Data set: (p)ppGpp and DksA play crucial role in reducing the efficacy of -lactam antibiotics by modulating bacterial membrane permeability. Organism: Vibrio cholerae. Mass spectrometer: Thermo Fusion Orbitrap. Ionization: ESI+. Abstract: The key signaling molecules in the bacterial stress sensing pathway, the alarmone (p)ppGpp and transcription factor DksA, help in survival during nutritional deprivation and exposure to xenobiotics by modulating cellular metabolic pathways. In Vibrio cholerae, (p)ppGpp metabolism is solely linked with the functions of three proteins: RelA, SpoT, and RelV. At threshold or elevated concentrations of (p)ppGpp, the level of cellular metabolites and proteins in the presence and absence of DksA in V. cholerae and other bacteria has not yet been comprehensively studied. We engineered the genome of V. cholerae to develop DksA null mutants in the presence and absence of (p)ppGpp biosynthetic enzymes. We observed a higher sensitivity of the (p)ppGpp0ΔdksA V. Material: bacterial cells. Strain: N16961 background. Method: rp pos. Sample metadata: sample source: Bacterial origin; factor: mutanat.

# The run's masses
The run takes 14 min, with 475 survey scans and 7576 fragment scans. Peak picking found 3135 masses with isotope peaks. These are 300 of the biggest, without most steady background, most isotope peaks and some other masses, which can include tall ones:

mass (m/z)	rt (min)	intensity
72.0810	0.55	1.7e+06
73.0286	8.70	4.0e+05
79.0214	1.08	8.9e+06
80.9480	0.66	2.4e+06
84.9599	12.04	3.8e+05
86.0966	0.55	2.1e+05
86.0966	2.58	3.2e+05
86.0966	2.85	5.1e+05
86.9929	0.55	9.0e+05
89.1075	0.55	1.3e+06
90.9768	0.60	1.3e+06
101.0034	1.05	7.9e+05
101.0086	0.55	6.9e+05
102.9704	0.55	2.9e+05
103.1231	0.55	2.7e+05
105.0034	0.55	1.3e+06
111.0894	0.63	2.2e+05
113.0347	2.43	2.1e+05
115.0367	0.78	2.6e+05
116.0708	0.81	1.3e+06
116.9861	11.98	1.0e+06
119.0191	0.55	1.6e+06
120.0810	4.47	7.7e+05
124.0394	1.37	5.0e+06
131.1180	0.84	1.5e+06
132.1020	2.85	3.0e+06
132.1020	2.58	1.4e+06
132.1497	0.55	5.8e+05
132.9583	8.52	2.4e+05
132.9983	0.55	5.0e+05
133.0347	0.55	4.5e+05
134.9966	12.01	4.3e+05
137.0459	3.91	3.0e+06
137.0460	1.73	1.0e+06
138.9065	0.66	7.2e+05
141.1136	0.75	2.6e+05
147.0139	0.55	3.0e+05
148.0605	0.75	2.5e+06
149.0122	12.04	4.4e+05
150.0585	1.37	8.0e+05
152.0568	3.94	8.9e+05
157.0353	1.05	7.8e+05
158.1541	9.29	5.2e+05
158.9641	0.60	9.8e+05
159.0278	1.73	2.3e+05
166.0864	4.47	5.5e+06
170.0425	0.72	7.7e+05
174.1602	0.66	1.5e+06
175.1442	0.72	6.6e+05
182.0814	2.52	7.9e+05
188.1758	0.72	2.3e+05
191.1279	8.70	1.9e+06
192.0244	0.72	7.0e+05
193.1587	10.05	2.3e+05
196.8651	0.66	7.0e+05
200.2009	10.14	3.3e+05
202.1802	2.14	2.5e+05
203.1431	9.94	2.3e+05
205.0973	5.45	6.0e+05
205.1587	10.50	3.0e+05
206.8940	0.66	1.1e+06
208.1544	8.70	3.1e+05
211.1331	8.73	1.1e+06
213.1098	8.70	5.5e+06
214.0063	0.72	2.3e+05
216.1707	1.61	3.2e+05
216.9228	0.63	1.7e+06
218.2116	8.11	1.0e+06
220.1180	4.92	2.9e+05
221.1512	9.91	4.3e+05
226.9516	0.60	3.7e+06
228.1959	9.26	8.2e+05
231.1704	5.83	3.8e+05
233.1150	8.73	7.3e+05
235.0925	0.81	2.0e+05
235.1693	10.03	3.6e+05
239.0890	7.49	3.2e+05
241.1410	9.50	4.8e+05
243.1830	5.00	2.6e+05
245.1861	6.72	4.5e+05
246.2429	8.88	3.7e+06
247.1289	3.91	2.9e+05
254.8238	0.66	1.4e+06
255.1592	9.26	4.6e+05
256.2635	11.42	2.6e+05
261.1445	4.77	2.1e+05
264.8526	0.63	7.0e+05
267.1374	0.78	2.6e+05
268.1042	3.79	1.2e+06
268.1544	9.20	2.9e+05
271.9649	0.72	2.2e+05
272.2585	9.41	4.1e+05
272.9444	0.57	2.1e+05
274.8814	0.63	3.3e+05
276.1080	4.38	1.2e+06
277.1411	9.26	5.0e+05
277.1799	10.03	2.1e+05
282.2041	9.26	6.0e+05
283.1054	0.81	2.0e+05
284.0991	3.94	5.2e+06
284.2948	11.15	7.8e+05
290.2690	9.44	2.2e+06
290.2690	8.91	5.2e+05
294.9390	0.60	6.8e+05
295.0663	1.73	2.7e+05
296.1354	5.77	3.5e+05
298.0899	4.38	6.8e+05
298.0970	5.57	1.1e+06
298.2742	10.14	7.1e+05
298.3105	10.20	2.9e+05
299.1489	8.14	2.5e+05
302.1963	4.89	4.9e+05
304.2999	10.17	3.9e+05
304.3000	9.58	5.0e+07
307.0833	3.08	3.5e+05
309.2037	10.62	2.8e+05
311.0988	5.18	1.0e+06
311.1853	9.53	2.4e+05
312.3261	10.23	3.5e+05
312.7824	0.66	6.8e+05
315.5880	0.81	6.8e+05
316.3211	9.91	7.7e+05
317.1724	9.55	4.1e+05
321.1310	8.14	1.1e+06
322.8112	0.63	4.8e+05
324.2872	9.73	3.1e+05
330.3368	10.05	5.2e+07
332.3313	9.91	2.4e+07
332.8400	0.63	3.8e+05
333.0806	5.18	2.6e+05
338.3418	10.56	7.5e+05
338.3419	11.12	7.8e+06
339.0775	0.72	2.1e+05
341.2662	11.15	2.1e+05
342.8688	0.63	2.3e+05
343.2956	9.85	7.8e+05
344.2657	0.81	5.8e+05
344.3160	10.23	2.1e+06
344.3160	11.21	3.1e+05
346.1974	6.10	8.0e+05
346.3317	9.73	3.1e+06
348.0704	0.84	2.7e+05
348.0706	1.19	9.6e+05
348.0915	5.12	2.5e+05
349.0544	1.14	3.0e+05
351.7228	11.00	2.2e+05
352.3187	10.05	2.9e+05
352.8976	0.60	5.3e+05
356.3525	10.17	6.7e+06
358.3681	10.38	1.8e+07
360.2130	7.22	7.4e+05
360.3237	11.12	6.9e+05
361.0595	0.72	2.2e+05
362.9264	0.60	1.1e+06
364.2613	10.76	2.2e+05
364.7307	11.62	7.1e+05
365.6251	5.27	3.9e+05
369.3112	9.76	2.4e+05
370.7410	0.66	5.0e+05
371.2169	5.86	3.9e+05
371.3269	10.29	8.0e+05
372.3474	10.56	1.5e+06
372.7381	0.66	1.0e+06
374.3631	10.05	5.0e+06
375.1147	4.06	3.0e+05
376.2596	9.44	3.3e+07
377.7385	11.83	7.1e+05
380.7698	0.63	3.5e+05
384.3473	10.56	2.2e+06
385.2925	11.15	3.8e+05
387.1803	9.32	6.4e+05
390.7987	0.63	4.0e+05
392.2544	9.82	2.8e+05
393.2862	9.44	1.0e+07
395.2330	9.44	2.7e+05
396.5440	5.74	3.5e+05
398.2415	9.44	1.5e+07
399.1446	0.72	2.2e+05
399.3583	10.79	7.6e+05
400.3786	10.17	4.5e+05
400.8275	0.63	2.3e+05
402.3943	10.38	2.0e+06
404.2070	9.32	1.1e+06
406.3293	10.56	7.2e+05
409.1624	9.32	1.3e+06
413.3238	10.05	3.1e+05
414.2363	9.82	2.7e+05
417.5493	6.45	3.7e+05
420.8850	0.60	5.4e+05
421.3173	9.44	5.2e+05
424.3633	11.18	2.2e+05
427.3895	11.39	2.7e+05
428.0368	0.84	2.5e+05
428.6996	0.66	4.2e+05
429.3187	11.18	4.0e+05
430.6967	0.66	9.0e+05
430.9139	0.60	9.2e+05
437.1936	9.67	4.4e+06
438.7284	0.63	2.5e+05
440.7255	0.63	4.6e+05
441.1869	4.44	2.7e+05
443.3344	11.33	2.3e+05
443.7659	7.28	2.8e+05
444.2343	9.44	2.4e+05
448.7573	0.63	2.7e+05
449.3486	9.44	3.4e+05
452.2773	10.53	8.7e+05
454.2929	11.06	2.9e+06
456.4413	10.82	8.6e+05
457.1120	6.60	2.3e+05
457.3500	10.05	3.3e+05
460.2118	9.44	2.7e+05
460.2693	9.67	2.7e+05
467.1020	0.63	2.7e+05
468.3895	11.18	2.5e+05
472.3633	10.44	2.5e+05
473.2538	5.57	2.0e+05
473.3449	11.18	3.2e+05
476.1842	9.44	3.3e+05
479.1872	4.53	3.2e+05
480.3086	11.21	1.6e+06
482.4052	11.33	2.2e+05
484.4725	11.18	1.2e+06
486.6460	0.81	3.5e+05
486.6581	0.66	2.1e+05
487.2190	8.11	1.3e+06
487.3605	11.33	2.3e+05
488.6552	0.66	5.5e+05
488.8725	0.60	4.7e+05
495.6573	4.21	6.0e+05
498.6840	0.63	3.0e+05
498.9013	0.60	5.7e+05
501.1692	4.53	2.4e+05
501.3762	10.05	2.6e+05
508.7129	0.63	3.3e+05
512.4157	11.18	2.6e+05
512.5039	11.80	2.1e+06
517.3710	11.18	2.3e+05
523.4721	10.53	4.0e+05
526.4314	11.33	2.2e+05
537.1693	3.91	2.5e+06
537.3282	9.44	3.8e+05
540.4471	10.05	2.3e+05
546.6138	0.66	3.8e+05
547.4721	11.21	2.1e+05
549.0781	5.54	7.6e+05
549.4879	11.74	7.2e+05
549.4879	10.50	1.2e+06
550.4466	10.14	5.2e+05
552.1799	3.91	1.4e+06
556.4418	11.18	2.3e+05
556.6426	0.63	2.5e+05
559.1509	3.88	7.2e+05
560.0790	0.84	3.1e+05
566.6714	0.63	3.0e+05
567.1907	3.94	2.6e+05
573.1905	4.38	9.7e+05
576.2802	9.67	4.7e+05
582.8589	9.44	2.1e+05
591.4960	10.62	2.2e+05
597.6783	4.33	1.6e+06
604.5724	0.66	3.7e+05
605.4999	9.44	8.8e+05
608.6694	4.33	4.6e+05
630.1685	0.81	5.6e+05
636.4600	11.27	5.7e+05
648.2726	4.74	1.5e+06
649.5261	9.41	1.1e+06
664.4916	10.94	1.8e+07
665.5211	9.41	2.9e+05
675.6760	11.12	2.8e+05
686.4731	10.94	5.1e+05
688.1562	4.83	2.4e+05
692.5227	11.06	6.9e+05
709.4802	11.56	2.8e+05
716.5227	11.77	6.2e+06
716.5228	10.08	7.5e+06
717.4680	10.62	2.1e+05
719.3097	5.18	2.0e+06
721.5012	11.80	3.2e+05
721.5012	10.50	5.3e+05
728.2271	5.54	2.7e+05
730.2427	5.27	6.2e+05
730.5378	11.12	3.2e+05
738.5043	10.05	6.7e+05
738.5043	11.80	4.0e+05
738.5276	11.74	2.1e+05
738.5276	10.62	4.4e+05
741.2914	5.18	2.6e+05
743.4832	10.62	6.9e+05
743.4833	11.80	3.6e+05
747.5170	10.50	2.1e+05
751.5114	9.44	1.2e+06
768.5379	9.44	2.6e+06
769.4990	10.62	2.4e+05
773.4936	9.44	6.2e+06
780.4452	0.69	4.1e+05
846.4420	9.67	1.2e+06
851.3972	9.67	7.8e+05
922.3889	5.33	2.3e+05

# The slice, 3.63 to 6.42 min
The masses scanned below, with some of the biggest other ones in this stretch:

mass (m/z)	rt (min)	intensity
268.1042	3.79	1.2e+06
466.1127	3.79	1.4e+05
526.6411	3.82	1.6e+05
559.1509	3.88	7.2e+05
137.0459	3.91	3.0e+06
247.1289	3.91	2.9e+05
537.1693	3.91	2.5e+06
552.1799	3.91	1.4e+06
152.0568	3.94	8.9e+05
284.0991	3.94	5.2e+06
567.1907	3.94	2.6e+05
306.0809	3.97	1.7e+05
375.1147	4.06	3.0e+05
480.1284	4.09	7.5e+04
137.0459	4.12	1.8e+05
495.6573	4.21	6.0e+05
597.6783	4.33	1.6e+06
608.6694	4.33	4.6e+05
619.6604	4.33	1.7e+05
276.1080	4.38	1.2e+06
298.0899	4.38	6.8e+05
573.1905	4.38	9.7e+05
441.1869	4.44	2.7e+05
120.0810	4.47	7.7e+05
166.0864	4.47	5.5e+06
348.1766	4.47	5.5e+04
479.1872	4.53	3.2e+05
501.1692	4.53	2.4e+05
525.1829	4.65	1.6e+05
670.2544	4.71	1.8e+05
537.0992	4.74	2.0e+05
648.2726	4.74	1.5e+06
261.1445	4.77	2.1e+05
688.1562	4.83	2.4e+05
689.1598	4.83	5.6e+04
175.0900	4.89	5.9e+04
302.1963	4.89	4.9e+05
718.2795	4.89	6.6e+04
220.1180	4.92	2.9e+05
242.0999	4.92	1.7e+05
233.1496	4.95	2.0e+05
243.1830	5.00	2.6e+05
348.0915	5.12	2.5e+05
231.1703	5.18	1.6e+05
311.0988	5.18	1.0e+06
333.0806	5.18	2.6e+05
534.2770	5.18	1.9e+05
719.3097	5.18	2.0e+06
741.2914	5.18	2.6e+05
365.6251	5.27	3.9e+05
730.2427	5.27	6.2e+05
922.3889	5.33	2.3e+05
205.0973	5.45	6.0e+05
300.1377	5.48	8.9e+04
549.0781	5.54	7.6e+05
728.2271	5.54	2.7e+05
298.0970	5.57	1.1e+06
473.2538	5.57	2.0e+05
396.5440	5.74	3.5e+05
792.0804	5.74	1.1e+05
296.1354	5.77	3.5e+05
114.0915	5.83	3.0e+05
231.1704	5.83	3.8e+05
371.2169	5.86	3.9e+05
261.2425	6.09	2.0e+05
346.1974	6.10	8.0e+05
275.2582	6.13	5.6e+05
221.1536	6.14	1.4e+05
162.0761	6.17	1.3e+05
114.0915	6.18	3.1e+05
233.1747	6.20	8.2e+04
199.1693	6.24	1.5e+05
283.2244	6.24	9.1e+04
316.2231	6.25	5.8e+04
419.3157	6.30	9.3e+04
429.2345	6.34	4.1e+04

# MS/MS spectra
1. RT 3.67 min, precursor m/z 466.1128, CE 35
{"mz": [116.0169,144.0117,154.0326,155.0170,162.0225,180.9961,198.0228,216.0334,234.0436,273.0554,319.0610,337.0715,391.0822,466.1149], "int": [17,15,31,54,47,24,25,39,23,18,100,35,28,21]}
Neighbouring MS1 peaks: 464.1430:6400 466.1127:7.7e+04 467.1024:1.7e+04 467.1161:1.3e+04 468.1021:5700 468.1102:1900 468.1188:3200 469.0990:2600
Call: Likely formula C16H23N3O11S ([M+H]+, ion C16H24N3O11S+). Likely class: Carboxylic acids and derivatives.
Peak assignments: m/z 116.0169 C4H6NOS+; m/z 144.0117 C5H6NO2S+; m/z 154.0326 C7H8NOS+; m/z 155.0170 C7H7O2S+; m/z 162.0225 C5H8NO3S+; m/z 180.9961 C8H5O3S+; m/z 198.0228 C8H8NO3S+; m/z 216.0334 C8H10NO4S+; m/z 234.0436 C8H12NO5S+; m/z 273.0554 C10H13N2O5S+; m/z 319.0610 C11H15N2O7S+; m/z 337.0715 C11H17N2O8S+; m/z 391.0822 C14H19N2O9S+ (loss of C2H5NO2); m/z 466.1149 C16H24N3O11S+ (precursor)

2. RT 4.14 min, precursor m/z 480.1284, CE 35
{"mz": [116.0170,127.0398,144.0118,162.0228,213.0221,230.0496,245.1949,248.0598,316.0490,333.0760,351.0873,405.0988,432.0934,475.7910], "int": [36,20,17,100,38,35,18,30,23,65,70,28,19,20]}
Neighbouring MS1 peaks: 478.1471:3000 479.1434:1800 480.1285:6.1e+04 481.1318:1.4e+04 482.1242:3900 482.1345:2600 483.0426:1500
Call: Likely formula C17H25N3O11S ([M+H]+, ion C17H26N3O11S+). Likely class: Carboxylic acids and derivatives.
Peak assignments: m/z 116.0170 C4H6NOS+; m/z 127.0398 C6H7O3+; m/z 144.0118 C5H6NO2S+; m/z 162.0228 C5H8NO3S+; m/z 213.0221 C9H9O4S+; m/z 230.0496 C9H12NO4S+; m/z 248.0598 C9H14NO5S+; m/z 316.0490 C12H14NO7S+; m/z 333.0760 C12H17N2O7S+; m/z 351.0873 C12H19N2O8S+; m/z 405.0988 C15H21N2O9S+ (loss of C2H5NO2)

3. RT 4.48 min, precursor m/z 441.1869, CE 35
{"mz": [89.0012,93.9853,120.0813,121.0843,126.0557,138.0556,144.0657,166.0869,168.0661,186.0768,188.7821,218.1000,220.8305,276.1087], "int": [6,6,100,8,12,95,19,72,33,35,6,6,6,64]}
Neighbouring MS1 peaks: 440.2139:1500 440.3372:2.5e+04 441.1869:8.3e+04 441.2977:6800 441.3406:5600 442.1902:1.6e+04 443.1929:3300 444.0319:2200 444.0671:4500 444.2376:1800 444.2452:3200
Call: Likely formula C20H28N2O9 ([M+H]+, ion C20H29N2O9+).
Peak assignments: m/z 120.0813 C8H10N+; m/z 126.0557 C6H8NO2+; m/z 138.0556 C7H8NO2+; m/z 144.0657 C6H10NO3+; m/z 166.0869 C9H12NO2+; m/z 168.0661 C8H10NO3+; m/z 186.0768 C8H12NO4+; m/z 276.1087 C11H18NO7+

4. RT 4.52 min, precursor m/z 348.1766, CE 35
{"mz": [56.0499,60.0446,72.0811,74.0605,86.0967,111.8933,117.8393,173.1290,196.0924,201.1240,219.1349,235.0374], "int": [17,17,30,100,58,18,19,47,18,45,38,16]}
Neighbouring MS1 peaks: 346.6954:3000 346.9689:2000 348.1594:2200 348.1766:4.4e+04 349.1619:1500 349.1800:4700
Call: Likely formula C14H25N3O7 ([M+H]+, ion C14H26N3O7+).
Peak assignments: m/z 56.0499 C3H6N+; m/z 60.0446 C2H6NO+; m/z 72.0811 C4H10N+; m/z 74.0605 C3H8NO+; m/z 86.0967 C5H12N+; m/z 173.1290 C8H17N2O2+; m/z 201.1240 C9H17N2O3+; m/z 219.1349 C9H19N2O4+

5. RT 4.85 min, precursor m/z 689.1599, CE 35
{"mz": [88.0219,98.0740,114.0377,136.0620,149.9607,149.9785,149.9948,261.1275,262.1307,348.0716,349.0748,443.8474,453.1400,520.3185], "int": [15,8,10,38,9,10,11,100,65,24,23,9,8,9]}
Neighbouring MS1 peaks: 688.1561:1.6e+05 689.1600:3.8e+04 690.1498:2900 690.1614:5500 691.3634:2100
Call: 3'-Dephosphocoenzyme A, CC(C)(COP(=O)(O)OP(=O)(O)OCC1OC(n2cnc3c(N)ncnc32)C(O)C1O)C(O)C(=O)NCCC(=O)NCCS; C21H35N7O13P2S, [M+H]+. No standard was run. Likely class: Purine nucleotides. The selected precursor is its M+1 isotope peak.

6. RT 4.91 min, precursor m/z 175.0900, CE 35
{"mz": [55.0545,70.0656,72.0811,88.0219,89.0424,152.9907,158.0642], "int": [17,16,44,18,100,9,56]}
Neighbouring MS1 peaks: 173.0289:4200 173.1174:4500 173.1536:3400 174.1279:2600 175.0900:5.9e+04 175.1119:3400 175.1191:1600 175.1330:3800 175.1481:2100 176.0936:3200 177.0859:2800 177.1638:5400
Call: Best ion formula, uncertain: C7H15N2OS+.
Peak assignments: m/z 55.0545 C4H7+; m/z 70.0656 C4H8N+; m/z 72.0811 C4H10N+; m/z 88.0219 C3H6NS+ (loss of C4H9NO); m/z 89.0424 C4H9S+ (loss of C3H6N2O); m/z 158.0642 C7H12NOS+ (loss of NH3)

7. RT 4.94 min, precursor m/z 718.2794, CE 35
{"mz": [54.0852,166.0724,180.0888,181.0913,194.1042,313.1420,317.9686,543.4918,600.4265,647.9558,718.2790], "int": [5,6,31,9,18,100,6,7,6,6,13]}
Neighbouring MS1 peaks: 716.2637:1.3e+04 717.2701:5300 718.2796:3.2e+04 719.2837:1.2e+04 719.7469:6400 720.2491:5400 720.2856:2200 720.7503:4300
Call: [M+H]+ of C30H39N9O12; best candidate, uncertain: 5-methyltetrahydropteroyltri-glutamic acid, CN1c2c(nc(N)[nH]c2=O)NCC1CNc1ccc(C(=O)NC(CCC(=O)NC(CCC(=O)NC(CCC(=O)O)C(=O)O)C(=O)O)C(=O)O)cc1. Likely class: Carboxylic acids and derivatives.
Peak assignments: m/z 180.0888 C7H10N5O+; m/z 194.1042 C8H12N5O+; m/z 313.1420 C15H17N6O2+; m/z 718.2790 C30H40N9O12+ (precursor)
Ranked candidates for C30H39N9O12 [M+H]+: 5-methyltetrahydropteroyltri-glutamic acid, CN1c2c(nc(N)[nH]c2=O)NCC1CNc1ccc(C(=O)NC(CCC(=O)NC(CCC(=O)NC(CCC(=O)O)C(=O)O)C(=O)O)C(=O)O)cc1 58%; not listed 42%

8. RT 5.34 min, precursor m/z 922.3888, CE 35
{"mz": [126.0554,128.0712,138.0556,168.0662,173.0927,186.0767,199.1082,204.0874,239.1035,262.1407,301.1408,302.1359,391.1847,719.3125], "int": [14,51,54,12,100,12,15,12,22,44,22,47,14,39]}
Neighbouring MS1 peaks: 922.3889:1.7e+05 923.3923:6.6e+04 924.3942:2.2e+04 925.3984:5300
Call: [M+H]+ of C37H59N7O20. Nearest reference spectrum (NAG)(anNAM)-AemA, CC(=O)NC1C(OC2C3COC(O3)C(NC(C)=O)C2OC(C)C(=O)NC(C)C(=O)NC(CCC(=O)NC(CCCC(N)C(=O)O)C(=O)NC(C)C(=O)O)C(=O)O)OC(CO)C(O)C1O; the fit is partial, so an isomer is as likely. Belongs to Carboxylic acids and derivatives.
Peak assignments: m/z 126.0554 C6H8NO2+; m/z 128.0712 C6H10NO2+; m/z 138.0556 C7H8NO2+; m/z 168.0662 C8H10NO3+; m/z 173.0927 C7H13N2O3+; m/z 186.0767 C8H12NO4+; m/z 199.1082 C9H15N2O3+; m/z 204.0874 C8H14NO5+; m/z 239.1035 C11H15N2O4+; m/z 262.1407 C10H20N3O5+; m/z 301.1408 C13H21N2O6+; m/z 302.1359 C12H20N3O6+; m/z 391.1847 C15H27N4O8+

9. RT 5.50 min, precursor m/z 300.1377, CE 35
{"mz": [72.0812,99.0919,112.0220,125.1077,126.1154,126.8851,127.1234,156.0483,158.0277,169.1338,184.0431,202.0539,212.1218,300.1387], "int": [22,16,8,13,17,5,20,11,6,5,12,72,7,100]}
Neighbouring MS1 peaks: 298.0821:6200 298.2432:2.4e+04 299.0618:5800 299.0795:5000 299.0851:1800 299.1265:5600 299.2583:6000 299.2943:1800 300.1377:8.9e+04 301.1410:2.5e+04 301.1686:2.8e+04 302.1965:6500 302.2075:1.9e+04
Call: Level 4: C13H21N3O3S | [M+H]+.
Peak assignments: m/z 72.0812 C4H10N+; m/z 99.0919 C5H11N2+; m/z 112.0220 C5H6NS+; m/z 125.1077 C7H13N2+; m/z 127.1234 C7H15N2+; m/z 156.0483 C7H10NOS+; m/z 158.0277 C6H8NO2S+; m/z 169.1338 C9H17N2O+; m/z 184.0431 C8H10NO2S+; m/z 202.0539 C8H12NO3S+ (loss of C5H10N2); m/z 212.1218 C10H18N3S+ (loss of C3H4O3); m/z 300.1387 C13H22N3O3S+ (precursor)

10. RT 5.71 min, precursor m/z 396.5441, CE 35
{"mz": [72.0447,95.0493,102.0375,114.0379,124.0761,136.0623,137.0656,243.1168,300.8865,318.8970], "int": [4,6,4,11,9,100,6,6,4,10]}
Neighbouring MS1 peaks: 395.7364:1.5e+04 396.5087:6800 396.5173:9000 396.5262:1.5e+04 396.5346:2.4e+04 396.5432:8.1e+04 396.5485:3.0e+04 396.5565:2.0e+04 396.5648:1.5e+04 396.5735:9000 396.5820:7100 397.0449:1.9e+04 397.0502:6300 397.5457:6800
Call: Reads as multiply charged ion. This ion alone may not settle the call. The spectrum may be mixed.

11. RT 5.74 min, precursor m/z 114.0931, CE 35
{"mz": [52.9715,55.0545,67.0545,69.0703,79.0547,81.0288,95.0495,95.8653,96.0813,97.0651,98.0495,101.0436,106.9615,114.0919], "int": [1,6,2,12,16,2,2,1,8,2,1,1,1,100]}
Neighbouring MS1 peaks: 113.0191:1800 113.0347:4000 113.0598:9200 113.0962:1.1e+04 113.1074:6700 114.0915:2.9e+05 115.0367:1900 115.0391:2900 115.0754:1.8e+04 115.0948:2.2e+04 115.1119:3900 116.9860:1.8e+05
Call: Likely formula C6H11NO ([M+H]+, ion C6H12NO+).
Peak assignments: m/z 55.0545 C4H7+ (loss of C2H5NO); m/z 67.0545 C5H7+ (loss of CH5NO); m/z 69.0703 C5H9+ (loss of CH3NO); m/z 79.0547 C6H7+ (loss of H2O + NH3); m/z 96.0813 C6H10N+ (loss of H2O); m/z 97.0651 C6H9O+ (loss of NH3); m/z 114.0919 C6H12NO+ (precursor)

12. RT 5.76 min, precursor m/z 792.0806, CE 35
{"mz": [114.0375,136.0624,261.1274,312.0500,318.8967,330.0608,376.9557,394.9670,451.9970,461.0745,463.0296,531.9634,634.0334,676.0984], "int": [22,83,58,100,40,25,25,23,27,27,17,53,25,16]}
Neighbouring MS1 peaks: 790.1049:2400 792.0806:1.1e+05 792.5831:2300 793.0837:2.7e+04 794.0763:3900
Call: Small ions: 136.0624 C5H6N5+. Possible markers: 136.0624 (protonated adenine).

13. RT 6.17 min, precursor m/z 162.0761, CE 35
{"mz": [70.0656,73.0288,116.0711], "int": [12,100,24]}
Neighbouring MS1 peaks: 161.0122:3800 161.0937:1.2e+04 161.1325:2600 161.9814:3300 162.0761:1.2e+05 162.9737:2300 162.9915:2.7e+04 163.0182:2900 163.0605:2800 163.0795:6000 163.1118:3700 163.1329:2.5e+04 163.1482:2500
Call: The ion is C6H12NO4+.
Peak assignments: m/z 70.0656 C4H8N+ (loss of C2H4O4); m/z 73.0288 C3H5O2+ (loss of C3H7NO2); m/z 116.0711 C5H10NO2+ (loss of CH2O2)

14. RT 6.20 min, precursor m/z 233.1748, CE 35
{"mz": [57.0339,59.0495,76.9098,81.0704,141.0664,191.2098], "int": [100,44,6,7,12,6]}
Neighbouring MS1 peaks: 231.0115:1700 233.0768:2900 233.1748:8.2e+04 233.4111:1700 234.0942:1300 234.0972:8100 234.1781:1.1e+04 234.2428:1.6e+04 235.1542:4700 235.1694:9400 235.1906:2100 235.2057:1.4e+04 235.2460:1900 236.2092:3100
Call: The ion is C12H25O4+.
Peak assignments: m/z 57.0339 C3H5O+; m/z 59.0495 C3H7O+; m/z 81.0704 C6H9+
Ranked candidates: C=CCOCC(C)OCC(C)OCC(C)O as [M+H]+ 5%; Tetrapropylene glycol, CC(O)COC(C)COC(C)COC(C)CO as [M+H-H2O]+ 5%; not listed 90%

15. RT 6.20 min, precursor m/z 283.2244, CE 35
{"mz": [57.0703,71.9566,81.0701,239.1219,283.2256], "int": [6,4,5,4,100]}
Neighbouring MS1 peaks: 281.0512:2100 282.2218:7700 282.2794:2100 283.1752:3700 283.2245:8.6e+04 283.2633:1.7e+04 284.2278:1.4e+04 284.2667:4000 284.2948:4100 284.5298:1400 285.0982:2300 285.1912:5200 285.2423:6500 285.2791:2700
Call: Likely formula C15H32O3 ([M+Na]+, ion C15H32NaO3+). Likely class: Organooxygen compounds. This ion alone may not settle the call.
Peak assignments: m/z 57.0703 C4H9+; m/z 81.0701 C6H9+; m/z 283.2256 C15H32NaO3+ (precursor)

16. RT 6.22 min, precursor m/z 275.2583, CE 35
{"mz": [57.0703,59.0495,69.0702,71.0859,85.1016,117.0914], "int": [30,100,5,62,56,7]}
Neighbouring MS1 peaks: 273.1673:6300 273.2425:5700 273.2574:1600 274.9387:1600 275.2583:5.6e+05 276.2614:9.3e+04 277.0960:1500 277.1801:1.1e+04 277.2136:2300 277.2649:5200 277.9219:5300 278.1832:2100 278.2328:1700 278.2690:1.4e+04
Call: Likely formula C16H34O3 ([M+H]+, ion C16H35O3+).
Peak assignments: m/z 57.0703 C4H9+; m/z 59.0495 C3H7O+; m/z 69.0702 C5H9+; m/z 71.0859 C5H11+; m/z 85.1016 C6H13+; m/z 117.0914 C6H13O2+
Ranked candidates for C16H34O3 [M+H]+: 1-(1-decoxypropan-2-yloxy)propan-2-ol, CCCCCCCCCCOCC(C)OCC(C)O 11%; CC(C)CCCC(C)CCOCC(C)OCC(C)O (in silico) 8%; not listed 81%

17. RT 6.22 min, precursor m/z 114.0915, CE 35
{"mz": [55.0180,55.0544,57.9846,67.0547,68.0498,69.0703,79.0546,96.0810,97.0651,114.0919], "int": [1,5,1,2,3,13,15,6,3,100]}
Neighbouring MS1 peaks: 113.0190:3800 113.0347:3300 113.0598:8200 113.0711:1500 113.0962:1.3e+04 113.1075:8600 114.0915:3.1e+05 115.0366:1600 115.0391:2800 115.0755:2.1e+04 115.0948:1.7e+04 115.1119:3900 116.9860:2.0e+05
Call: The ion is C6H12NO+.
Peak assignments: m/z 55.0180 C3H3O+ (loss of C3H9N); m/z 55.0544 C4H7+ (loss of C2H5NO); m/z 67.0547 C5H7+ (loss of CH5NO); m/z 68.0498 C4H6N+ (loss of C2H6O); m/z 69.0703 C5H9+ (loss of CH3NO); m/z 79.0546 C6H7+ (loss of H2O + NH3); m/z 96.0810 C6H10N+ (loss of H2O); m/z 97.0651 C6H9O+ (loss of NH3); m/z 114.0919 C6H12NO+ (precursor)

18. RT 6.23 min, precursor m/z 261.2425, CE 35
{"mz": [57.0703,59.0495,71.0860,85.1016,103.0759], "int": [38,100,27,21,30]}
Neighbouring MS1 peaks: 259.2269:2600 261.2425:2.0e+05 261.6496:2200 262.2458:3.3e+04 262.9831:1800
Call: Likely formula C15H32O3 ([M+H]+, ion C15H33O3+). Likely class: Organooxygen compounds.
Peak assignments: m/z 57.0703 C4H9+; m/z 59.0495 C3H7O+; m/z 71.0860 C5H11+; m/z 85.1016 C6H13+; m/z 103.0759 C5H11O2+
Ranked candidates for C15H32O3 [M+H]+: 1-[2-(2-methoxyethoxy)ethoxy]decane, CCCCCCCCCCOCCOCCOC 45%; not listed 55%

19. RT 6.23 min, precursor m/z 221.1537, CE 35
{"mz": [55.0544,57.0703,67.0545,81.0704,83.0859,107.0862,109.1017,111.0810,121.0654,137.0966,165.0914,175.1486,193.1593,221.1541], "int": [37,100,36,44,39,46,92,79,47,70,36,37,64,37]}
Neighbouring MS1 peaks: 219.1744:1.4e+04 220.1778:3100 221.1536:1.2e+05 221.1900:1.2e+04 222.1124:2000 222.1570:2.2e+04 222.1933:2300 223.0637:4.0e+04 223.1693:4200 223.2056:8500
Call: The ion is C14H21O2+.
Peak assignments: m/z 55.0544 C4H7+; m/z 57.0703 C4H9+; m/z 67.0545 C5H7+; m/z 81.0704 C6H9+; m/z 83.0859 C6H11+; m/z 107.0862 C8H11+; m/z 109.1017 C8H13+; m/z 111.0810 C7H11O+; m/z 121.0654 C8H9O+; m/z 137.0966 C9H13O+ (loss of C5H8O); m/z 165.0914 C10H13O2+ (loss of C4H8); m/z 175.1486 C13H19+ (loss of CH2O2); m/z 193.1593 C13H21O+ (loss of CO); m/z 221.1541 C14H21O2+ (precursor)

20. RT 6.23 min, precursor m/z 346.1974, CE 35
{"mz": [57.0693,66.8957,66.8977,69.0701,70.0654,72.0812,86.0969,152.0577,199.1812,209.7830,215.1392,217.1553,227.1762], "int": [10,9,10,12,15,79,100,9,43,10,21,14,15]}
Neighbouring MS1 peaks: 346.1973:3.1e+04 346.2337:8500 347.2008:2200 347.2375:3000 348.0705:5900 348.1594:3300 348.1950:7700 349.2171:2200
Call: Likely formula C15H27N3O6 ([M+H]+, ion C15H28N3O6+).
Peak assignments: m/z 57.0693 C4H9+; m/z 69.0701 C5H9+; m/z 70.0654 C4H8N+; m/z 72.0812 C4H10N+; m/z 86.0969 C5H12N+; m/z 199.1812 C11H23N2O+; m/z 215.1392 C10H19N2O3+; m/z 217.1553 C10H21N2O3+; m/z 227.1762 C12H23N2O2+

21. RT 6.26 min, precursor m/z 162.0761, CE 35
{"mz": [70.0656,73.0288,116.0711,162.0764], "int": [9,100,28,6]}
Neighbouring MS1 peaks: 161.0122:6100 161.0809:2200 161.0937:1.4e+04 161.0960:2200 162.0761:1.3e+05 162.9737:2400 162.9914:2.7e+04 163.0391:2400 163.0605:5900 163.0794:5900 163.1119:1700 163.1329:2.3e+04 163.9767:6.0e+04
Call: The ion is C6H12NO4+.
Peak assignments: m/z 70.0656 C4H8N+ (loss of C2H4O4); m/z 73.0288 C3H5O2+ (loss of C3H7NO2); m/z 116.0711 C5H10NO2+ (loss of CH2O2); m/z 162.0764 C6H12NO4+ (precursor)

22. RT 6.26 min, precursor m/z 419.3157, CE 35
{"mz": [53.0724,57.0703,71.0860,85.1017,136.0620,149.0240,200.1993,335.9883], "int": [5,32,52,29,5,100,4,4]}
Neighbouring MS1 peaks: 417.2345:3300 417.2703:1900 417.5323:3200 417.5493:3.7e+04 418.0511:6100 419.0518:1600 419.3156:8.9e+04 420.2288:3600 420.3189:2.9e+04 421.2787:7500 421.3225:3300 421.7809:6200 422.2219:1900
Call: Level 4: C26H42O4 | [M+H]+.
Peak assignments: m/z 57.0703 C4H9+; m/z 71.0860 C5H11+; m/z 85.1017 C6H13+; m/z 149.0240 C8H5O3+

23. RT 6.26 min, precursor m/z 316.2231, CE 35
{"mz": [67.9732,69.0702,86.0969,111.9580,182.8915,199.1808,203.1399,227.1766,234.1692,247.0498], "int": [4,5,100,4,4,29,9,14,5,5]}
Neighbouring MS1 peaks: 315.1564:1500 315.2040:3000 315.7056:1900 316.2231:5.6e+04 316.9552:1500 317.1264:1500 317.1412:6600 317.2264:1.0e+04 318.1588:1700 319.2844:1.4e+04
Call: Likely formula C15H29N3O4 ([M+H]+, ion C15H30N3O4+). Likely class: Polypeptides.
Peak assignments: m/z 69.0702 C5H9+; m/z 86.0969 C5H12N+; m/z 199.1808 C11H23N2O+; m/z 203.1399 C9H19N2O3+; m/z 227.1766 C12H23N2O2+ (loss of C3H7NO2)
Ranked candidates for C15H29N3O4 [M+H]+: Ile-Ile-Ala, CCC(C)C(N)C(=O)NC(C(=O)NC(C)C(=O)O)C(C)CC 9%; Leu-Leu-Ala, CC(C)CC(N)C(=O)NC(CC(C)C)C(=O)NC(C)C(=O)O 6%; Ile-Leu-Ala, CCC(C)C(N)C(=O)NC(CC(C)C)C(=O)NC(C)C(=O)O 6%; Leu-Ile-Ala, CCC(C)C(NC(=O)C(N)CC(C)C)C(=O)NC(C)C(=O)O 5%; not listed 74%

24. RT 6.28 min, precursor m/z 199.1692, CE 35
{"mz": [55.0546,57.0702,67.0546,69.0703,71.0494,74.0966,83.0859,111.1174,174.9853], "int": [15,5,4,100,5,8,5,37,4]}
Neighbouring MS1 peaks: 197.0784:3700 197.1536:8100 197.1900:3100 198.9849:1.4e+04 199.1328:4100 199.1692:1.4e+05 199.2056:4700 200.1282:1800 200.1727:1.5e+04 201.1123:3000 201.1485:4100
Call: The ion is C12H23O2+.
Peak assignments: m/z 55.0546 C4H7+; m/z 57.0702 C4H9+; m/z 67.0546 C5H7+; m/z 69.0703 C5H9+; m/z 71.0494 C4H7O+; m/z 83.0859 C6H11+; m/z 111.1174 C8H15+ (loss of C4H8O2)

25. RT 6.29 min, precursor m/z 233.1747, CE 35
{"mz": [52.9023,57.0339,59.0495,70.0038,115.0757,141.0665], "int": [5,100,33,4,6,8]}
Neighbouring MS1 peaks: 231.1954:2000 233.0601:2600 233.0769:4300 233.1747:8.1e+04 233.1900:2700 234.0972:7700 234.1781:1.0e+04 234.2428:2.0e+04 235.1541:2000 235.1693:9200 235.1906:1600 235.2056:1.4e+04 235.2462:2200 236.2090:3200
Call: The ion is C12H25O4+.
Peak assignments: m/z 57.0339 C3H5O+; m/z 59.0495 C3H7O+; m/z 115.0757 C6H11O2+
Ranked candidates: C=CCOCC(C)OCC(C)OCC(C)O as [M+H]+ 5%; Tetrapropylene glycol, CC(O)COC(C)COC(C)COC(C)CO as [M+H-H2O]+ 5%; not listed 90%

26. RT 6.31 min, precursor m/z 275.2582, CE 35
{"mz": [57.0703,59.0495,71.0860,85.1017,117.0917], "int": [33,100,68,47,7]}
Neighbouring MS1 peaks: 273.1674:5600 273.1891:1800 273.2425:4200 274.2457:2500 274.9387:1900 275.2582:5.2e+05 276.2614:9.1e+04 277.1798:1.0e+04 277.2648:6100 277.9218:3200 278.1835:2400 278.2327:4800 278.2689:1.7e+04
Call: Likely formula C16H34O3 ([M+H]+, ion C16H35O3+).
Peak assignments: m/z 57.0703 C4H9+; m/z 59.0495 C3H7O+; m/z 71.0860 C5H11+; m/z 85.1017 C6H13+; m/z 117.0917 C6H13O2+
Ranked candidates for C16H34O3 [M+H]+: 1-(1-decoxypropan-2-yloxy)propan-2-ol, CCCCCCCCCCOCC(C)OCC(C)O 11%; CC(C)CCCC(C)CCOCC(C)OCC(C)O (in silico) 8%; not listed 81%

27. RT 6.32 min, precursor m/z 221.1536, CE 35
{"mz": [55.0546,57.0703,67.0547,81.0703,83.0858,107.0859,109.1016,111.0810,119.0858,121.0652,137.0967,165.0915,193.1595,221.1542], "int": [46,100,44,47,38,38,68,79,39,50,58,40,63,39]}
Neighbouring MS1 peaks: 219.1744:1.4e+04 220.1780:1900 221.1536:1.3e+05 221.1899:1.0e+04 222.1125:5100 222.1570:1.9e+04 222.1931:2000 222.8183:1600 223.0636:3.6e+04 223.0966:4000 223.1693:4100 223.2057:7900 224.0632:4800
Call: The ion is C14H21O2+.
Peak assignments: m/z 55.0546 C4H7+; m/z 57.0703 C4H9+; m/z 67.0547 C5H7+; m/z 81.0703 C6H9+; m/z 83.0858 C6H11+; m/z 107.0859 C8H11+; m/z 109.1016 C8H13+; m/z 111.0810 C7H11O+; m/z 119.0858 C9H11+; m/z 121.0652 C8H9O+; m/z 137.0967 C9H13O+ (loss of C5H8O); m/z 165.0915 C10H13O2+ (loss of C4H8); m/z 193.1595 C13H21O+ (loss of CO); m/z 221.1542 C14H21O2+ (precursor)

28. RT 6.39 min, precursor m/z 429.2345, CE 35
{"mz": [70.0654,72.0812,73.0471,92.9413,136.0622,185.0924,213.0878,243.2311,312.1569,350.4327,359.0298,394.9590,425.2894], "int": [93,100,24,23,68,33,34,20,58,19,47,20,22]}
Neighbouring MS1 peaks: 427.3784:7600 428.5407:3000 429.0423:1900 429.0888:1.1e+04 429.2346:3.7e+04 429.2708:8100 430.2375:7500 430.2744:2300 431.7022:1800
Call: Likely formula C19H32N4O7 ([M+H]+, ion C19H33N4O7+).
Peak assignments: m/z 70.0654 C4H8N+; m/z 72.0812 C4H10N+; m/z 185.0924 C8H13N2O3+; m/z 213.0878 C9H13N2O4+; m/z 312.1569 C14H22N3O5+

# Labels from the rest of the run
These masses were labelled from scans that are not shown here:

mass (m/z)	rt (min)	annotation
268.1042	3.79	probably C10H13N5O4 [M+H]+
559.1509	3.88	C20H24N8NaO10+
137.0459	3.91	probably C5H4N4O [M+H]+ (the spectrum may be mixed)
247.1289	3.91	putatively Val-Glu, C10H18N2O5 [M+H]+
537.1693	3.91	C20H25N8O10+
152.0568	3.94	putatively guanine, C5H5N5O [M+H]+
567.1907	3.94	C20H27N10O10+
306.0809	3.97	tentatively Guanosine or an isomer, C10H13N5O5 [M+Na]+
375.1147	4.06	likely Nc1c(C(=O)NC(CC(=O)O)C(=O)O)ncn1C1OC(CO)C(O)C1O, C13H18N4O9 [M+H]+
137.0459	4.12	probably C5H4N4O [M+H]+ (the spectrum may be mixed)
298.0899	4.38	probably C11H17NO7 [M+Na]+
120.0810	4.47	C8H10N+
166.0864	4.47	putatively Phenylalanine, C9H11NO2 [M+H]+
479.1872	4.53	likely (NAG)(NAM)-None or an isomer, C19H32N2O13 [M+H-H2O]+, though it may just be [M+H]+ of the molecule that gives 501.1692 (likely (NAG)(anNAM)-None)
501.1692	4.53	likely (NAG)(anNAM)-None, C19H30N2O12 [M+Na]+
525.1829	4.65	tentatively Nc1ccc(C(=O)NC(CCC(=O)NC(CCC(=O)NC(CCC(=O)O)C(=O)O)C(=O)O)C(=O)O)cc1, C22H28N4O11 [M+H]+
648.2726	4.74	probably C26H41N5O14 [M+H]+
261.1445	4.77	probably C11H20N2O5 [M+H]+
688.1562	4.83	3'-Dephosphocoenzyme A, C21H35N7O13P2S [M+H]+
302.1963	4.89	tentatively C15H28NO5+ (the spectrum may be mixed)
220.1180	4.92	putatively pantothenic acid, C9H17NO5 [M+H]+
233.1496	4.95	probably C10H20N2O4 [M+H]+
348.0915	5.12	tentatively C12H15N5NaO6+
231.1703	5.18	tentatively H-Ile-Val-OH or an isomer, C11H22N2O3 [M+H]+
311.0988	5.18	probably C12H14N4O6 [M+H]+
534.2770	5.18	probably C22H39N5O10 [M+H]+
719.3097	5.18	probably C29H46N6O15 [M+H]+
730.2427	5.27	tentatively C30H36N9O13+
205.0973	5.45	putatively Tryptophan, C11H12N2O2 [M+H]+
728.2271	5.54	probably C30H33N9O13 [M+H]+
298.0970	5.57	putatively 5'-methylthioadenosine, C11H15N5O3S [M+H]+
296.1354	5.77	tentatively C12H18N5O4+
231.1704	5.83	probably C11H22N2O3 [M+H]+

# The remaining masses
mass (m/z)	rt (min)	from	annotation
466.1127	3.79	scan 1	probably C16H23N3O11S [M+H]+
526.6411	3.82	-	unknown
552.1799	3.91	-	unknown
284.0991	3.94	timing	probably [M+H]+ of the molecule that gives 306.0809 (tentatively Guanosine or an isomer)
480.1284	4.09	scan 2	probably C17H25N3O11S [M+H]+
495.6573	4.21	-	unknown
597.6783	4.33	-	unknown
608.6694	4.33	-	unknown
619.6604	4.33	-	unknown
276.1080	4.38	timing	probably [M+H]+ of the molecule that gives 298.0899 (C11H17NO7)
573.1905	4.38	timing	probably [2M+Na]+ of the molecule that gives 298.0899 (C11H17NO7)
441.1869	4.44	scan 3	probably C20H28N2O9 [M+H]+
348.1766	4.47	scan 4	probably C14H25N3O7 [M+H]+
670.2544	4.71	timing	probably [M+Na]+ of the molecule that gives 648.2726 (C26H41N5O14)
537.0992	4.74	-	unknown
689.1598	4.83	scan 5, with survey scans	probably an isotope peak of 688.1562
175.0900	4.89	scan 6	tentatively C7H15N2OS+
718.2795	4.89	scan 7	tentatively 5-methyltetrahydropteroyltri-glutamic acid, C30H39N9O12 [M+H]+
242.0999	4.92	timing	probably [M+Na]+ of the molecule that gives 220.1180 (putatively pantothenic acid)
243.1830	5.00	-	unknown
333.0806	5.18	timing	probably [M+Na]+ of the molecule that gives 311.0988 (C12H14N4O6)
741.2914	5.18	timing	probably [M+Na]+ of the molecule that gives 719.3097 (C29H46N6O15)
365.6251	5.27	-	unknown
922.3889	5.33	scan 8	tentatively (NAG)(anNAM)-AemA or an isomer, C37H59N7O20 [M+H]+
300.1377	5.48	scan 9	probably C13H21N3O3S [M+H]+
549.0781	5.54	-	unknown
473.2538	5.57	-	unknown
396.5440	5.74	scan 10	probably a multiply charged ion
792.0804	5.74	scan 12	unknown
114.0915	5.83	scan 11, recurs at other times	probably C6H11NO [M+H]+ (perhaps background, or a peak's tail)
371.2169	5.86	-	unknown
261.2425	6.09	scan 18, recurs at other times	probably C15H32O3 [M+H]+ (perhaps background, or a peak's tail)
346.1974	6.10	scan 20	probably C15H27N3O6 [M+H]+
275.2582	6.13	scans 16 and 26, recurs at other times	probably C16H34O3 [M+H]+ (perhaps background, or a peak's tail)
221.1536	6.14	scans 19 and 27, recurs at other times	C14H21O2+ (perhaps background, or a peak's tail)
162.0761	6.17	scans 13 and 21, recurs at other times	C6H12NO4+ (perhaps background, or a peak's tail)
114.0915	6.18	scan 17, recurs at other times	C6H12NO+ (perhaps background, or a peak's tail)
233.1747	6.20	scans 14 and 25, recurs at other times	C12H25O4+ (perhaps background, or a peak's tail)
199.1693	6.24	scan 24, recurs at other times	C12H23O2+ (perhaps background, or a peak's tail)
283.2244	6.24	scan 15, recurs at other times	probably C15H32O3 [M+Na]+ (perhaps background, or a peak's tail)
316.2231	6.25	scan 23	probably C15H29N3O4 [M+H]+
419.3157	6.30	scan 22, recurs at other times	probably C26H42O4 [M+H]+ (perhaps background, or a peak's tail)
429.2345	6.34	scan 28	probably C19H32N4O7 [M+H]+

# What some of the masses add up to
- At 3.97 min, 2 masses probably come from one molecule, tentatively Guanosine or an isomer (C10H13N5O5): 306.0809 [M+Na]+ and 284.0991 [M+H]+.
- At 4.38 min, 3 masses probably come from one molecule, C11H17NO7: 298.0899 [M+Na]+, 276.1080 [M+H]+ and 573.1905 [2M+Na]+.
- At 4.74 min, 2 masses probably come from one molecule, C26H41N5O14: 648.2726 [M+H]+ and 670.2544 [M+Na]+.
- At 4.92 min, 2 masses probably come from one molecule, putatively pantothenic acid (C9H17NO5): 220.1180 [M+H]+ and 242.0999 [M+Na]+.
- At 5.18 min, 2 masses probably come from one molecule, C29H46N6O15: 719.3097 [M+H]+ and 741.2914 [M+Na]+.
- At 5.18 min, 2 masses probably come from one molecule, C12H14N4O6: 311.0988 [M+H]+ and 333.0806 [M+Na]+.